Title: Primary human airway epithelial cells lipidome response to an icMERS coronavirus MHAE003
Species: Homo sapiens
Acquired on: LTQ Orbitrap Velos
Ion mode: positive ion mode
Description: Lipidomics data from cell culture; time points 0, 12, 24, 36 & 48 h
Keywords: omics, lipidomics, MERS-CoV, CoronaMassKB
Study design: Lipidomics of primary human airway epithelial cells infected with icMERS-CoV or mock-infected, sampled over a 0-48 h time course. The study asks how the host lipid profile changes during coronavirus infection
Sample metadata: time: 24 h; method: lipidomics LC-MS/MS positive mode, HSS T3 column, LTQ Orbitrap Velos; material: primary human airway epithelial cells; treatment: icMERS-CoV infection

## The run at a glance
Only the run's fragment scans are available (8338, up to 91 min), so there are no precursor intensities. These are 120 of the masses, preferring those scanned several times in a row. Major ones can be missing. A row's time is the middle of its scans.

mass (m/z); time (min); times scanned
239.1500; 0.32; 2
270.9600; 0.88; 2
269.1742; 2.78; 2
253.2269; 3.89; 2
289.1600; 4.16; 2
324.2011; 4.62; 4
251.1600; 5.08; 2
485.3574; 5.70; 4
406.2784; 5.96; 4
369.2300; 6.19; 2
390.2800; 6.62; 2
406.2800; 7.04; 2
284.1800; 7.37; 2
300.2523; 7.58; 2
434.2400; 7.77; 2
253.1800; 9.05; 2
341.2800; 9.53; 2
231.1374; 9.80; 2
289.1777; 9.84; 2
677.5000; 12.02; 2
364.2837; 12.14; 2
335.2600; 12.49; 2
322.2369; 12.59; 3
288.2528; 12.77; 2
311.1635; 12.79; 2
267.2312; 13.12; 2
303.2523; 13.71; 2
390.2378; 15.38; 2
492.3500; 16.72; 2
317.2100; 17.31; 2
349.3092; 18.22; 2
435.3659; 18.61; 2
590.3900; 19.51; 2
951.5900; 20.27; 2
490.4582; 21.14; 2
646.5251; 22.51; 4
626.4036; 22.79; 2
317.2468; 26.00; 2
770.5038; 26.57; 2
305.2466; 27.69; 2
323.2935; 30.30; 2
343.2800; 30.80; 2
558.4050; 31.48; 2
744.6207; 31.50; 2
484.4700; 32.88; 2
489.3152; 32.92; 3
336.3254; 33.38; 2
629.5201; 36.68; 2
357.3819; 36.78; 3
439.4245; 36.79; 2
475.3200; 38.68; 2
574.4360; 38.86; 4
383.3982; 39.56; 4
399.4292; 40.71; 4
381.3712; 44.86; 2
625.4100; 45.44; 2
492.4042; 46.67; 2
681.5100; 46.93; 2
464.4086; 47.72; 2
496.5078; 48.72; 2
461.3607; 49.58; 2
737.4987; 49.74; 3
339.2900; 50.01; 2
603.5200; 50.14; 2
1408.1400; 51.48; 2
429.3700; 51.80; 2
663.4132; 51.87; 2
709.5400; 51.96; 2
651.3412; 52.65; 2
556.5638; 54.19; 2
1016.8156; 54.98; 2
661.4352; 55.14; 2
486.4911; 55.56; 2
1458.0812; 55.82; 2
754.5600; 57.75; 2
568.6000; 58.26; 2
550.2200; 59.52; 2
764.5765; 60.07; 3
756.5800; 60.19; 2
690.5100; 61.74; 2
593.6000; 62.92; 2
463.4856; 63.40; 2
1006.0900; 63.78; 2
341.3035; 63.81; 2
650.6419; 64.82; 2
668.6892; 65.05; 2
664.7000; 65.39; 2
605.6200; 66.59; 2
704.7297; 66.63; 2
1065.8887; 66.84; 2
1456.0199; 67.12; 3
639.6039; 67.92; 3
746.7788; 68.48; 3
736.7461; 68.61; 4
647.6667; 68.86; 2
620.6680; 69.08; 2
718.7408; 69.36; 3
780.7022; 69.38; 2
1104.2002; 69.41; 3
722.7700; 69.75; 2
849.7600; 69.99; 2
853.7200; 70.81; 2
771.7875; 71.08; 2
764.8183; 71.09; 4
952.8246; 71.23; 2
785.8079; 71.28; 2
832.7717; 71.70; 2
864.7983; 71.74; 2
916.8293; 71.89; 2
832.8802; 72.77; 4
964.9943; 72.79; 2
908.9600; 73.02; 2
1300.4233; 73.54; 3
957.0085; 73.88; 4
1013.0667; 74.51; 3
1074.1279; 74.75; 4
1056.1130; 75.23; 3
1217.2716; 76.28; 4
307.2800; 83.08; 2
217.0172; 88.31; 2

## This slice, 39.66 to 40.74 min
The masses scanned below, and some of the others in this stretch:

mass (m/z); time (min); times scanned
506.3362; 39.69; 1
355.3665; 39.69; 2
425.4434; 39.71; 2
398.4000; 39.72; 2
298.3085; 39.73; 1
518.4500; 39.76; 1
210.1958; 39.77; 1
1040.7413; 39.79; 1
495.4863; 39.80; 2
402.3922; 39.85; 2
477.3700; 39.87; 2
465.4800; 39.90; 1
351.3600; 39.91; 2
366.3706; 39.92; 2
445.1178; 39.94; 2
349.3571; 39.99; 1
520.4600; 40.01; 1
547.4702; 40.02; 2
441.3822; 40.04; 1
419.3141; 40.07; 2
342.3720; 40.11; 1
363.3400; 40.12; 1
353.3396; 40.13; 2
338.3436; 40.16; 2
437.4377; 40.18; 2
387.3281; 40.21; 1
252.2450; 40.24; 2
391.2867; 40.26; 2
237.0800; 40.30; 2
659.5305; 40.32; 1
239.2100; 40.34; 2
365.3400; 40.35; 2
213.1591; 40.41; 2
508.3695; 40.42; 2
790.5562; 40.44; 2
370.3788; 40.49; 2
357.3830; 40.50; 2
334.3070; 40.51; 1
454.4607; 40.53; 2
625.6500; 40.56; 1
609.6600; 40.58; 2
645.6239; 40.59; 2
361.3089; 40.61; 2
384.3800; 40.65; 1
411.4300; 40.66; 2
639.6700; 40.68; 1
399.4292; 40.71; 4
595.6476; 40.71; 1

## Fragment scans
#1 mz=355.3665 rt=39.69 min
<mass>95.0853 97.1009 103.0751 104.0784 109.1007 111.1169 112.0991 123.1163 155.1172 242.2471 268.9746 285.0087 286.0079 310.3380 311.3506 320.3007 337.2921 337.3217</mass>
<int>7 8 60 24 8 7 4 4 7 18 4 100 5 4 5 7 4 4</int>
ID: Low-mass fragments fit 111.1169 C8H15+, 109.1007 C8H13+, 97.1009 C7H13+, 95.0853 C7H11+.

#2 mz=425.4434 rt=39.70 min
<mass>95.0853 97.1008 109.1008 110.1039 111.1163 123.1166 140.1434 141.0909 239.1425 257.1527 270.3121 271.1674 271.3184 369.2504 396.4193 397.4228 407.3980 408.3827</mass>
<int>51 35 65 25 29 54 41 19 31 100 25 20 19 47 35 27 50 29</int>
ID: Low-mass fragments fit 140.1434 C9H18N+, 123.1166 C9H15+, 111.1163 C8H15+, 109.1008 C8H13+, 97.1008 C7H13+, 95.0853 C7H11+.

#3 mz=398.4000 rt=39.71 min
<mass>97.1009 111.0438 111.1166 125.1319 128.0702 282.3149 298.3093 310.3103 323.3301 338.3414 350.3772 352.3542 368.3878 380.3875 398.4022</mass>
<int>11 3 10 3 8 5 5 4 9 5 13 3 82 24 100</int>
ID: Formula candidates: C25H52NO2+ 0.87. If right, neutral C25H51NO2, [M+H]+. Under C25H52NO2+: assigned ions: 380.3875 C25H50NO+, 368.3878 C24H50NO+, 350.3772 C24H48N+, 338.3414 C22H44NO+, 323.3301 C22H43O+, 310.3103 C20H40NO+, 298.3093 C19H40NO+, 282.3149 C19H40N+, 111.1166 C8H15+, 97.1009 C7H13+.

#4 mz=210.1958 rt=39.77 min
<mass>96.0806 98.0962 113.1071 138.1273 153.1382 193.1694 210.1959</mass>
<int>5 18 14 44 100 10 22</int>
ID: Likely formula C12H23N3 ([M+H]+, ion C12H24N3+).
Assigned peaks:
96.0806 C6H10N+ (C6H14N2 lost)
98.0962 C6H12N+ (C6H12N2 lost)
113.1071 C6H13N2+ (C6H11N lost)
138.1273 C9H16N+ (C3H8N2 lost)
153.1382 C9H17N2+ (C3H7N lost)
193.1694 C12H21N2+ (NH3 lost)
210.1959 C12H24N3+ (precursor)

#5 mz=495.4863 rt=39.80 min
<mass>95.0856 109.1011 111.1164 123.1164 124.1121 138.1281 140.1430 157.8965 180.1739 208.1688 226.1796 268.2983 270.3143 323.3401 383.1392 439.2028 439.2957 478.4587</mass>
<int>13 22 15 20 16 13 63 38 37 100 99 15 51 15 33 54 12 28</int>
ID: Tentative composition C31H63N2O2+.
Assigned peaks:
95.0856 C7H11+
109.1011 C8H13+
111.1164 C8H15+
123.1164 C9H15+
124.1121 C8H14N+
138.1281 C9H16N+
140.1430 C9H18N+
180.1739 C12H22N+
208.1688 C13H22NO+
226.1796 C13H24NO2+
268.2983 C18H38N+
270.3143 C18H40N+
323.3401 C21H43N2+ (C10H20O2 lost)
478.4587 C31H60NO2+ (NH3 lost)

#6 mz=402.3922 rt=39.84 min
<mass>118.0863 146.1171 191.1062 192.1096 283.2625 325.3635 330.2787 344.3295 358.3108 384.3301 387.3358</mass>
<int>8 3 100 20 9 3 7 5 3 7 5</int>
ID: Tentative composition C24H52NO3+. This scan alone may not settle the call.

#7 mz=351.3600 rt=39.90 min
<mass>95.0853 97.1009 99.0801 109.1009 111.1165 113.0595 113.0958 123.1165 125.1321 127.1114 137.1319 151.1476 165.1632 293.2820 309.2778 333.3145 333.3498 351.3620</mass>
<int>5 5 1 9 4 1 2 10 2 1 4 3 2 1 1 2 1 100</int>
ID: Tentative composition C24H47O+.
Assigned peaks:
95.0853 C7H11+
97.1009 C7H13+
99.0801 C6H11O+
109.1009 C8H13+
111.1165 C8H15+
113.0958 C7H13O+
123.1165 C9H15+
125.1321 C9H17+
127.1114 C8H15O+
137.1319 C10H17+
151.1476 C11H19+
165.1632 C12H21+ (C12H26O lost)
293.2820 C20H37O+ (C4H10 lost)
333.3498 C24H45+ (H2O lost)
351.3620 C24H47O+ (precursor)

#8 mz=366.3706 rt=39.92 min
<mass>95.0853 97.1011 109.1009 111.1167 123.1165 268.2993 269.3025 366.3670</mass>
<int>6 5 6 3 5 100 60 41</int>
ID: Likely formula C24H47NO ([M+H]+, ion C24H48NO+).
Ranked candidates for C24H47NO [M+H]+:
4-methyl-N-[(Z)-octadec-9-enyl]pentanamide, CCCCCCCCC=CCCCCCCCCNC(=O)CCC(C)C: 0.10
N-[(Z)-octadec-9-enyl]hexanamide, CCCCCCCCC=CCCCCCCCCNC(=O)CCCCC: 0.05
CCCCCCCCC=CCCCCCCCCNC(=O)CC(C)CC (in silico): 0.05
CCCCCCCCC=CCCCCCCCCNC(=O)C(C)C(C)C (in silico): 0.05
none of these: 0.75
Assigned peaks:
95.0853 C7H11+
97.1011 C7H13+
109.1009 C8H13+
123.1165 C9H15+
268.2993 C18H38N+ (C6H10O lost)

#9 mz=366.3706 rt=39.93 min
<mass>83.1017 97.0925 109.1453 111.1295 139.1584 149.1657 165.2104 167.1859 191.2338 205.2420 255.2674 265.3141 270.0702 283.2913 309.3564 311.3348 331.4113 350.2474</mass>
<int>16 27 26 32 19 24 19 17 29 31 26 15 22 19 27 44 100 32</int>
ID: Composition C24H48NO+; not identified further. This scan alone may not settle the call. Some main peaks are unassigned, so the spectrum may be mixed.

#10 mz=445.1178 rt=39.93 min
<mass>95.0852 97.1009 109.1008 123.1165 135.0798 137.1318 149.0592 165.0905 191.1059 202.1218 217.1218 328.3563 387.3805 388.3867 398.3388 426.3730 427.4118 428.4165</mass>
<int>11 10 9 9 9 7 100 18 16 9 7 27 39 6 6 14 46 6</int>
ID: Low-mass fragments fit 137.1318 C10H17+, 123.1165 C9H15+, 109.1008 C8H13+, 97.1009 C7H13+, 95.0852 C7H11+.

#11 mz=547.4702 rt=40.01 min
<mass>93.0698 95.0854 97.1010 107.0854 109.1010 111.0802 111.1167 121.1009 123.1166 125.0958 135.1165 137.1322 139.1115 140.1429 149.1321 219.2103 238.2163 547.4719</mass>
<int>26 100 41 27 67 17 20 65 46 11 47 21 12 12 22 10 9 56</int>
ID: Composition C35H63O4+; not identified further. Likely class: Glycerolipids.
Assigned peaks:
93.0698 C7H9+
95.0854 C7H11+
97.1010 C7H13+
107.0854 C8H11+
109.1010 C8H13+
111.0802 C7H11O+
111.1167 C8H15+
121.1009 C9H13+
123.1166 C9H15+
125.0958 C8H13O+
135.1165 C10H15+
137.1322 C10H17+
139.1115 C9H15O+
149.1321 C11H17+
219.2103 C16H27+
547.4719 C35H63O4+ (precursor)

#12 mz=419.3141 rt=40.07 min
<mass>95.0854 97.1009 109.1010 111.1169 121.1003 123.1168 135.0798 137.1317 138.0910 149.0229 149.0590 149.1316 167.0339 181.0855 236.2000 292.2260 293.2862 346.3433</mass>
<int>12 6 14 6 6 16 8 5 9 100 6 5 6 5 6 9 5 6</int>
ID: Likely formula C26H42O4 ([M+H]+, ion C26H43O4+).
Assigned peaks:
95.0854 C7H11+
97.1009 C7H13+
109.1010 C8H13+
111.1169 C8H15+
121.1003 C9H13+
123.1168 C9H15+
135.0798 C9H11O+
137.1317 C10H17+
149.0229 C8H5O3+
149.0590 C9H9O2+
149.1316 C11H17+
167.0339 C8H7O4+
181.0855 C10H13O3+

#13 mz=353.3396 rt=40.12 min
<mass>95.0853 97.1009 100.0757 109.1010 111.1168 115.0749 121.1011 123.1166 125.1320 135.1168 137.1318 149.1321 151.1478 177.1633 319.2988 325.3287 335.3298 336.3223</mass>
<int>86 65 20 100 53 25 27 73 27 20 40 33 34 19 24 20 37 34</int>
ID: Likely formula C23H44O2 ([M+H]+, ion C23H45O2+).
Assigned peaks:
95.0853 C7H11+
97.1009 C7H13+
109.1010 C8H13+
111.1168 C8H15+
115.0749 C6H11O2+
121.1011 C9H13+
123.1166 C9H15+
125.1320 C9H17+
135.1168 C10H15+
137.1318 C10H17+
149.1321 C11H17+
151.1478 C11H19+
177.1633 C13H21+
319.2988 C22H39O+
335.3298 C23H43O+ (H2O lost)

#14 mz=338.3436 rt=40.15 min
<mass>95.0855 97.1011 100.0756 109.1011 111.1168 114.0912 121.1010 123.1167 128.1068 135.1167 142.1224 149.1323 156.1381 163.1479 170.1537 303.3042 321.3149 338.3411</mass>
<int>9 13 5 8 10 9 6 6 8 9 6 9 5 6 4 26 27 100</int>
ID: A weak lead: FA 22:1 amide, C22H43NO, [M+H]+.
Assigned peaks:
95.0855 C7H11+
97.1011 C7H13+
100.0756 C5H10NO+
109.1011 C8H13+
111.1168 C8H15+
114.0912 C6H12NO+
121.1010 C9H13+
123.1167 C9H15+
128.1068 C7H14NO+
135.1167 C10H15+
142.1224 C8H16NO+ (C14H28 lost)
149.1323 C11H17+
156.1381 C9H18NO+ (C13H26 lost)
163.1479 C12H19+
170.1537 C10H20NO+ (C12H24 lost)
303.3042 C22H39+ (H2O + NH3 lost)
321.3149 C22H41O+ (NH3 lost)
338.3411 C22H44NO+ (precursor)

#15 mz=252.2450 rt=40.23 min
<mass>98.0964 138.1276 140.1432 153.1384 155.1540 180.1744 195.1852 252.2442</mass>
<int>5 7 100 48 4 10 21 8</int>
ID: Likely formula C15H29N3 ([M+H]+, ion C15H30N3+).
Assigned peaks:
98.0964 C6H12N+ (C9H18N2 lost)
138.1276 C9H16N+ (C6H14N2 lost)
140.1432 C9H18N+ (C6H12N2 lost)
153.1384 C9H17N2+ (C6H13N lost)
180.1744 C12H22N+ (C3H8N2 lost)
195.1852 C12H23N2+ (C3H7N lost)
252.2442 C15H30N3+ (precursor)

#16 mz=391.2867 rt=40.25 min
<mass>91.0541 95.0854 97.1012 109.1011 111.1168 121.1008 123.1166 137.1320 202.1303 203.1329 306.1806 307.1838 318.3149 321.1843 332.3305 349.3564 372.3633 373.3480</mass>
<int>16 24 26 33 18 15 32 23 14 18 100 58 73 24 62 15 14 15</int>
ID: Low-mass fragments fit 137.1320 C10H17+, 123.1166 C9H15+, 121.1008 C9H13+, 111.1168 C8H15+, 109.1011 C8H13+, 97.1012 C7H13+, 95.0854 C7H11+, 91.0541 C7H7+.

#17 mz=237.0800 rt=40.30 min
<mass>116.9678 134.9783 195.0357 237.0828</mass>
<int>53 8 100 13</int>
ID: Reads as inorganic or metal-containing ion.

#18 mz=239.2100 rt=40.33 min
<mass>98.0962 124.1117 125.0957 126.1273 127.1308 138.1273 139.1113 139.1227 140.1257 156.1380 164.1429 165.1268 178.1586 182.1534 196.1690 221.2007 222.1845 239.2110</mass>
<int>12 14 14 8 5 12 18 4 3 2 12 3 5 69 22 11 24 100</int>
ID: Composition C14H27N2O+; not identified further.
Assigned peaks:
98.0962 C6H12N+ (C8H15NO lost)
124.1117 C8H14N+ (C6H13NO lost)
125.0957 C8H13O+ (C6H14N2 lost)
126.1273 C8H16N+ (C6H11NO lost)
138.1273 C9H16N+ (C5H11NO lost)
139.1113 C9H15O+ (C5H12N2 lost)
139.1227 C8H15N2+ (C6H12O lost)
164.1429 C11H18N+ (C3H9NO lost)
165.1268 C11H17O+ (C3H10N2 lost)
178.1586 C12H20N+ (C2H7NO lost)
182.1534 C11H20NO+ (C3H7N lost)
196.1690 C12H22NO+ (C2H5N lost)
221.2007 C14H25N2+ (H2O lost)
222.1845 C14H24NO+ (NH3 lost)
239.2110 C14H27N2O+ (precursor)

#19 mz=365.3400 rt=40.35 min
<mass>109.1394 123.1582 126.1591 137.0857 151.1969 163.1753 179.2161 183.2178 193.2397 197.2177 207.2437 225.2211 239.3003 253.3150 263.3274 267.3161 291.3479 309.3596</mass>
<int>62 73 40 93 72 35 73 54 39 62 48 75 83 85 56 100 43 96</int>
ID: Composition C24H45O2+; not identified further. This scan alone may not settle the call. Some main peaks are unassigned, so the spectrum may be mixed.

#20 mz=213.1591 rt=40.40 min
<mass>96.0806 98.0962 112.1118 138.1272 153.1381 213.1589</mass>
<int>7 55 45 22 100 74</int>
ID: Likely formula C11H20N2O2 ([M+H]+, ion C11H21N2O2+).
Assigned peaks:
96.0806 C6H10N+ (C5H11NO2 lost)
98.0962 C6H12N+ (C5H9NO2 lost)
112.1118 C7H14N+ (C4H7NO2 lost)
138.1272 C9H16N+ (C2H5NO2 lost)
153.1381 C9H17N2+ (C2H4O2 lost)
213.1589 C11H21N2O2+ (precursor)

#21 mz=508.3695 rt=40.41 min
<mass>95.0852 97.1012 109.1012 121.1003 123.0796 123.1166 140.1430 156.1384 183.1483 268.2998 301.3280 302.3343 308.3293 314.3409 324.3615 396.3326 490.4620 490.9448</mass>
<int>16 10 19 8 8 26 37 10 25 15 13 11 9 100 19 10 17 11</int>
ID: Low-mass fragments fit 156.1384 C9H18NO+, 140.1430 C9H18N+, 123.1166 C9H15+, 121.1003 C9H13+, 109.1012 C8H13+, 97.1012 C7H13+, 95.0852 C7H11+.

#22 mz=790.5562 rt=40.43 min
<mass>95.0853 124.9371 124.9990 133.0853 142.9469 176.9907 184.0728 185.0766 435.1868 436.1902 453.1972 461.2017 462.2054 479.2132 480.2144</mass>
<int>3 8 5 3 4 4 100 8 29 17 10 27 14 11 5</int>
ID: Likely formula C42H80NO10P ([M+H]+, ion C42H81NO10P+).

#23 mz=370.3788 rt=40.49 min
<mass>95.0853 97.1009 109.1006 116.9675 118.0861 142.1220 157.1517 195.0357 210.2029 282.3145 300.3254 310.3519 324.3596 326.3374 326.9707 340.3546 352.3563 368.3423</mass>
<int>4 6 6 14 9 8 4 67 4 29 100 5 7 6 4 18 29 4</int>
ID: Low-mass fragments fit 118.0861 C5H12NO2+, 109.1006 C8H13+, 97.1009 C7H13+.

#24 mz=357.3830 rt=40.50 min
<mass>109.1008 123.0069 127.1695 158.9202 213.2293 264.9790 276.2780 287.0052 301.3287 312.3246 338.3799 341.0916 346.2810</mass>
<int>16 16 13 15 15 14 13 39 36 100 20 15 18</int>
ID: Mass differences fit C2H7N to 312.3246. Low-mass fragments fit 109.1008 C8H13+.

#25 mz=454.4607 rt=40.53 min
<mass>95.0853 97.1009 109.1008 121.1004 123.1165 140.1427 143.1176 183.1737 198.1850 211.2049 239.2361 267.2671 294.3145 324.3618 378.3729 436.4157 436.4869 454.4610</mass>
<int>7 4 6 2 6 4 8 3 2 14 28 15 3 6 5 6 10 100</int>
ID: Tentative composition C29H60NO2+. This scan alone may not settle the call.
Assigned peaks:
95.0853 C7H11+
97.1009 C7H13+
109.1008 C8H13+
121.1004 C9H13+
123.1165 C9H15+
140.1427 C9H18N+
183.1737 C12H23O+
198.1850 C12H24NO+
211.2049 C14H27O+
239.2361 C16H31O+
267.2671 C18H35O+ (C11H25NO lost)
294.3145 C20H40N+ (C9H20O2 lost)
324.3618 C22H46N+ (C7H14O2 lost)
454.4610 C29H60NO2+ (precursor)

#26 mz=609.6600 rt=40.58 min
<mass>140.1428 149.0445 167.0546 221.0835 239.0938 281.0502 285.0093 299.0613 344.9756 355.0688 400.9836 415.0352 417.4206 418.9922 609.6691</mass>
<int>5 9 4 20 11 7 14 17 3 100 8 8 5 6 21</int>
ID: Reads as siloxane background ion.

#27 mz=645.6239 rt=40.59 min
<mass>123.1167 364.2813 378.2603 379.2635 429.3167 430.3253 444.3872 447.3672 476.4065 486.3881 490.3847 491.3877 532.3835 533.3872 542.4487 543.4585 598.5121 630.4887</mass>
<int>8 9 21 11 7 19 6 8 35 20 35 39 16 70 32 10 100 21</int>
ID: Low-mass fragments fit 123.1167 C9H15+.

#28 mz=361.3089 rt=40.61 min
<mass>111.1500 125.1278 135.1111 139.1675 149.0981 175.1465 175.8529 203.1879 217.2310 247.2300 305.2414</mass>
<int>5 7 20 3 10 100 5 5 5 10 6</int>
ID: Tentative composition C24H41O2+.
Ranked candidates for C24H40O2 [M+H]+:
5beta-Cholanic acid, CC(CCC(=O)O)C1CCC2C3CCC4CCCCC4(C)C3CCC12C: 0.19
tert-butyl (5Z,8Z,11Z,14Z)-icosa-5,8,11,14-tetraenoate, CCCCCC=CCC=CCC=CCC=CCCCC(=O)OC(C)(C)C: 0.03
none of these: 0.78
Assigned peaks:
175.1465 C13H19+ (C11H22O2 lost)

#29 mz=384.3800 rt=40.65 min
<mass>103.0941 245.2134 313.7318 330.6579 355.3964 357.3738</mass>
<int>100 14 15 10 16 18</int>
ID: Tentative composition C24H50NO2+. This scan alone may not settle the call. Some main peaks are unassigned, so the spectrum may be mixed.

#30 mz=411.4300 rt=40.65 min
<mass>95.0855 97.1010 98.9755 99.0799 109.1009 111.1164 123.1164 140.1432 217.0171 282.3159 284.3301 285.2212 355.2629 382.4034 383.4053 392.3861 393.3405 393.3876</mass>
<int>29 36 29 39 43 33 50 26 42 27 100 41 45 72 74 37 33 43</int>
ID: Low-mass fragments fit 140.1432 C9H18N+, 123.1164 C9H15+, 111.1164 C8H15+, 109.1009 C8H13+, 97.1010 C7H13+, 95.0855 C7H11+.

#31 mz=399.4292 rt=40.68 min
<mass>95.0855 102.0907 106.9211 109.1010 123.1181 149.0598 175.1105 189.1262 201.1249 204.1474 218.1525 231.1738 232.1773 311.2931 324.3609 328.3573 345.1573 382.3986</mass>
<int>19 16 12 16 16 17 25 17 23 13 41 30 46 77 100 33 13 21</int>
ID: Low-mass fragments fit 109.1010 C8H13+, 95.0855 C7H11+.

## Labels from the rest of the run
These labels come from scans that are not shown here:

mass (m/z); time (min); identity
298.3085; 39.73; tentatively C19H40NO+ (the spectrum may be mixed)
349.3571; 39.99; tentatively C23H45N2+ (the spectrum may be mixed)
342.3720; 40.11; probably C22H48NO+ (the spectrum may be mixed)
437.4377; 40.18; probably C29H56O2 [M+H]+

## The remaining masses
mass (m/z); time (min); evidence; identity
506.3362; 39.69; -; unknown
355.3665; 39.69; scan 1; unknown
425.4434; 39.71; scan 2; unknown
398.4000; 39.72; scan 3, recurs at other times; unknown (perhaps background, or a peak's tail)
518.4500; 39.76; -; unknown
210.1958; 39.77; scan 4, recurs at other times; probably C12H23N3 [M+H]+ (perhaps background, or a peak's tail)
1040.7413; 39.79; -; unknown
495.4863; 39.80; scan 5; tentatively C31H63N2O2+
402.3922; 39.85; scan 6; tentatively C24H52NO3+
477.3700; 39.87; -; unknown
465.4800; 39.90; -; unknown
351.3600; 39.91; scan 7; tentatively C24H47O+
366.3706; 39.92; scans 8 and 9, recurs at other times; probably C24H47NO [M+H]+ (perhaps background, or a peak's tail)
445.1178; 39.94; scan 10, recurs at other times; unknown (perhaps background, or a peak's tail)
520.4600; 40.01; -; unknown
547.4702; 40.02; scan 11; C35H63O4+
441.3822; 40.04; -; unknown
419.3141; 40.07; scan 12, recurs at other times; probably C26H42O4 [M+H]+ (perhaps background, or a peak's tail)
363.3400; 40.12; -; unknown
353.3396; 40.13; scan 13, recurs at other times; probably C23H44O2 [M+H]+ (perhaps background, or a peak's tail)
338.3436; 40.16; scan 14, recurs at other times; tentatively FA 22:1 amide, C22H43NO [M+H]+, usually a lab contaminant (perhaps background, or a peak's tail)
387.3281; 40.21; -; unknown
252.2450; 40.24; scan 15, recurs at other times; probably C15H29N3 [M+H]+ (perhaps background, or a peak's tail)
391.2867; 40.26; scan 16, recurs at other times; unknown (perhaps background, or a peak's tail)
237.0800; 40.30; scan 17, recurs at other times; probably an inorganic or metal-containing ion (perhaps background, or a peak's tail)
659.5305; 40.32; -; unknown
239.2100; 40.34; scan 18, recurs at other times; C14H27N2O+ (perhaps background, or a peak's tail)
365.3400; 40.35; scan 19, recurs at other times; probably C24H45O2+ (the spectrum may be mixed) (perhaps background, or a peak's tail)
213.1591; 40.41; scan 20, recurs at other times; probably C11H20N2O2 [M+H]+ (perhaps background, or a peak's tail)
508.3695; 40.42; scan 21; unknown
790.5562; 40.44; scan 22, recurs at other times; probably C42H80NO10P [M+H]+ (perhaps background, or a peak's tail)
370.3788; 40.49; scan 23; unknown
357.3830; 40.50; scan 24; unknown
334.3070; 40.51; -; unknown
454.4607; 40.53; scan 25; tentatively C29H60NO2+
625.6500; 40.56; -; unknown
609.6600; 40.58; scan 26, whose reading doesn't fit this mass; unknown
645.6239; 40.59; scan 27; unknown
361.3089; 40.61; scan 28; tentatively C24H41O2+
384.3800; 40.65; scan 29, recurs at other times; tentatively C24H50NO2+ (the spectrum may be mixed) (perhaps background, or a peak's tail)
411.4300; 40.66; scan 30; unknown
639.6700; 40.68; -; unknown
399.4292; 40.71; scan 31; unknown
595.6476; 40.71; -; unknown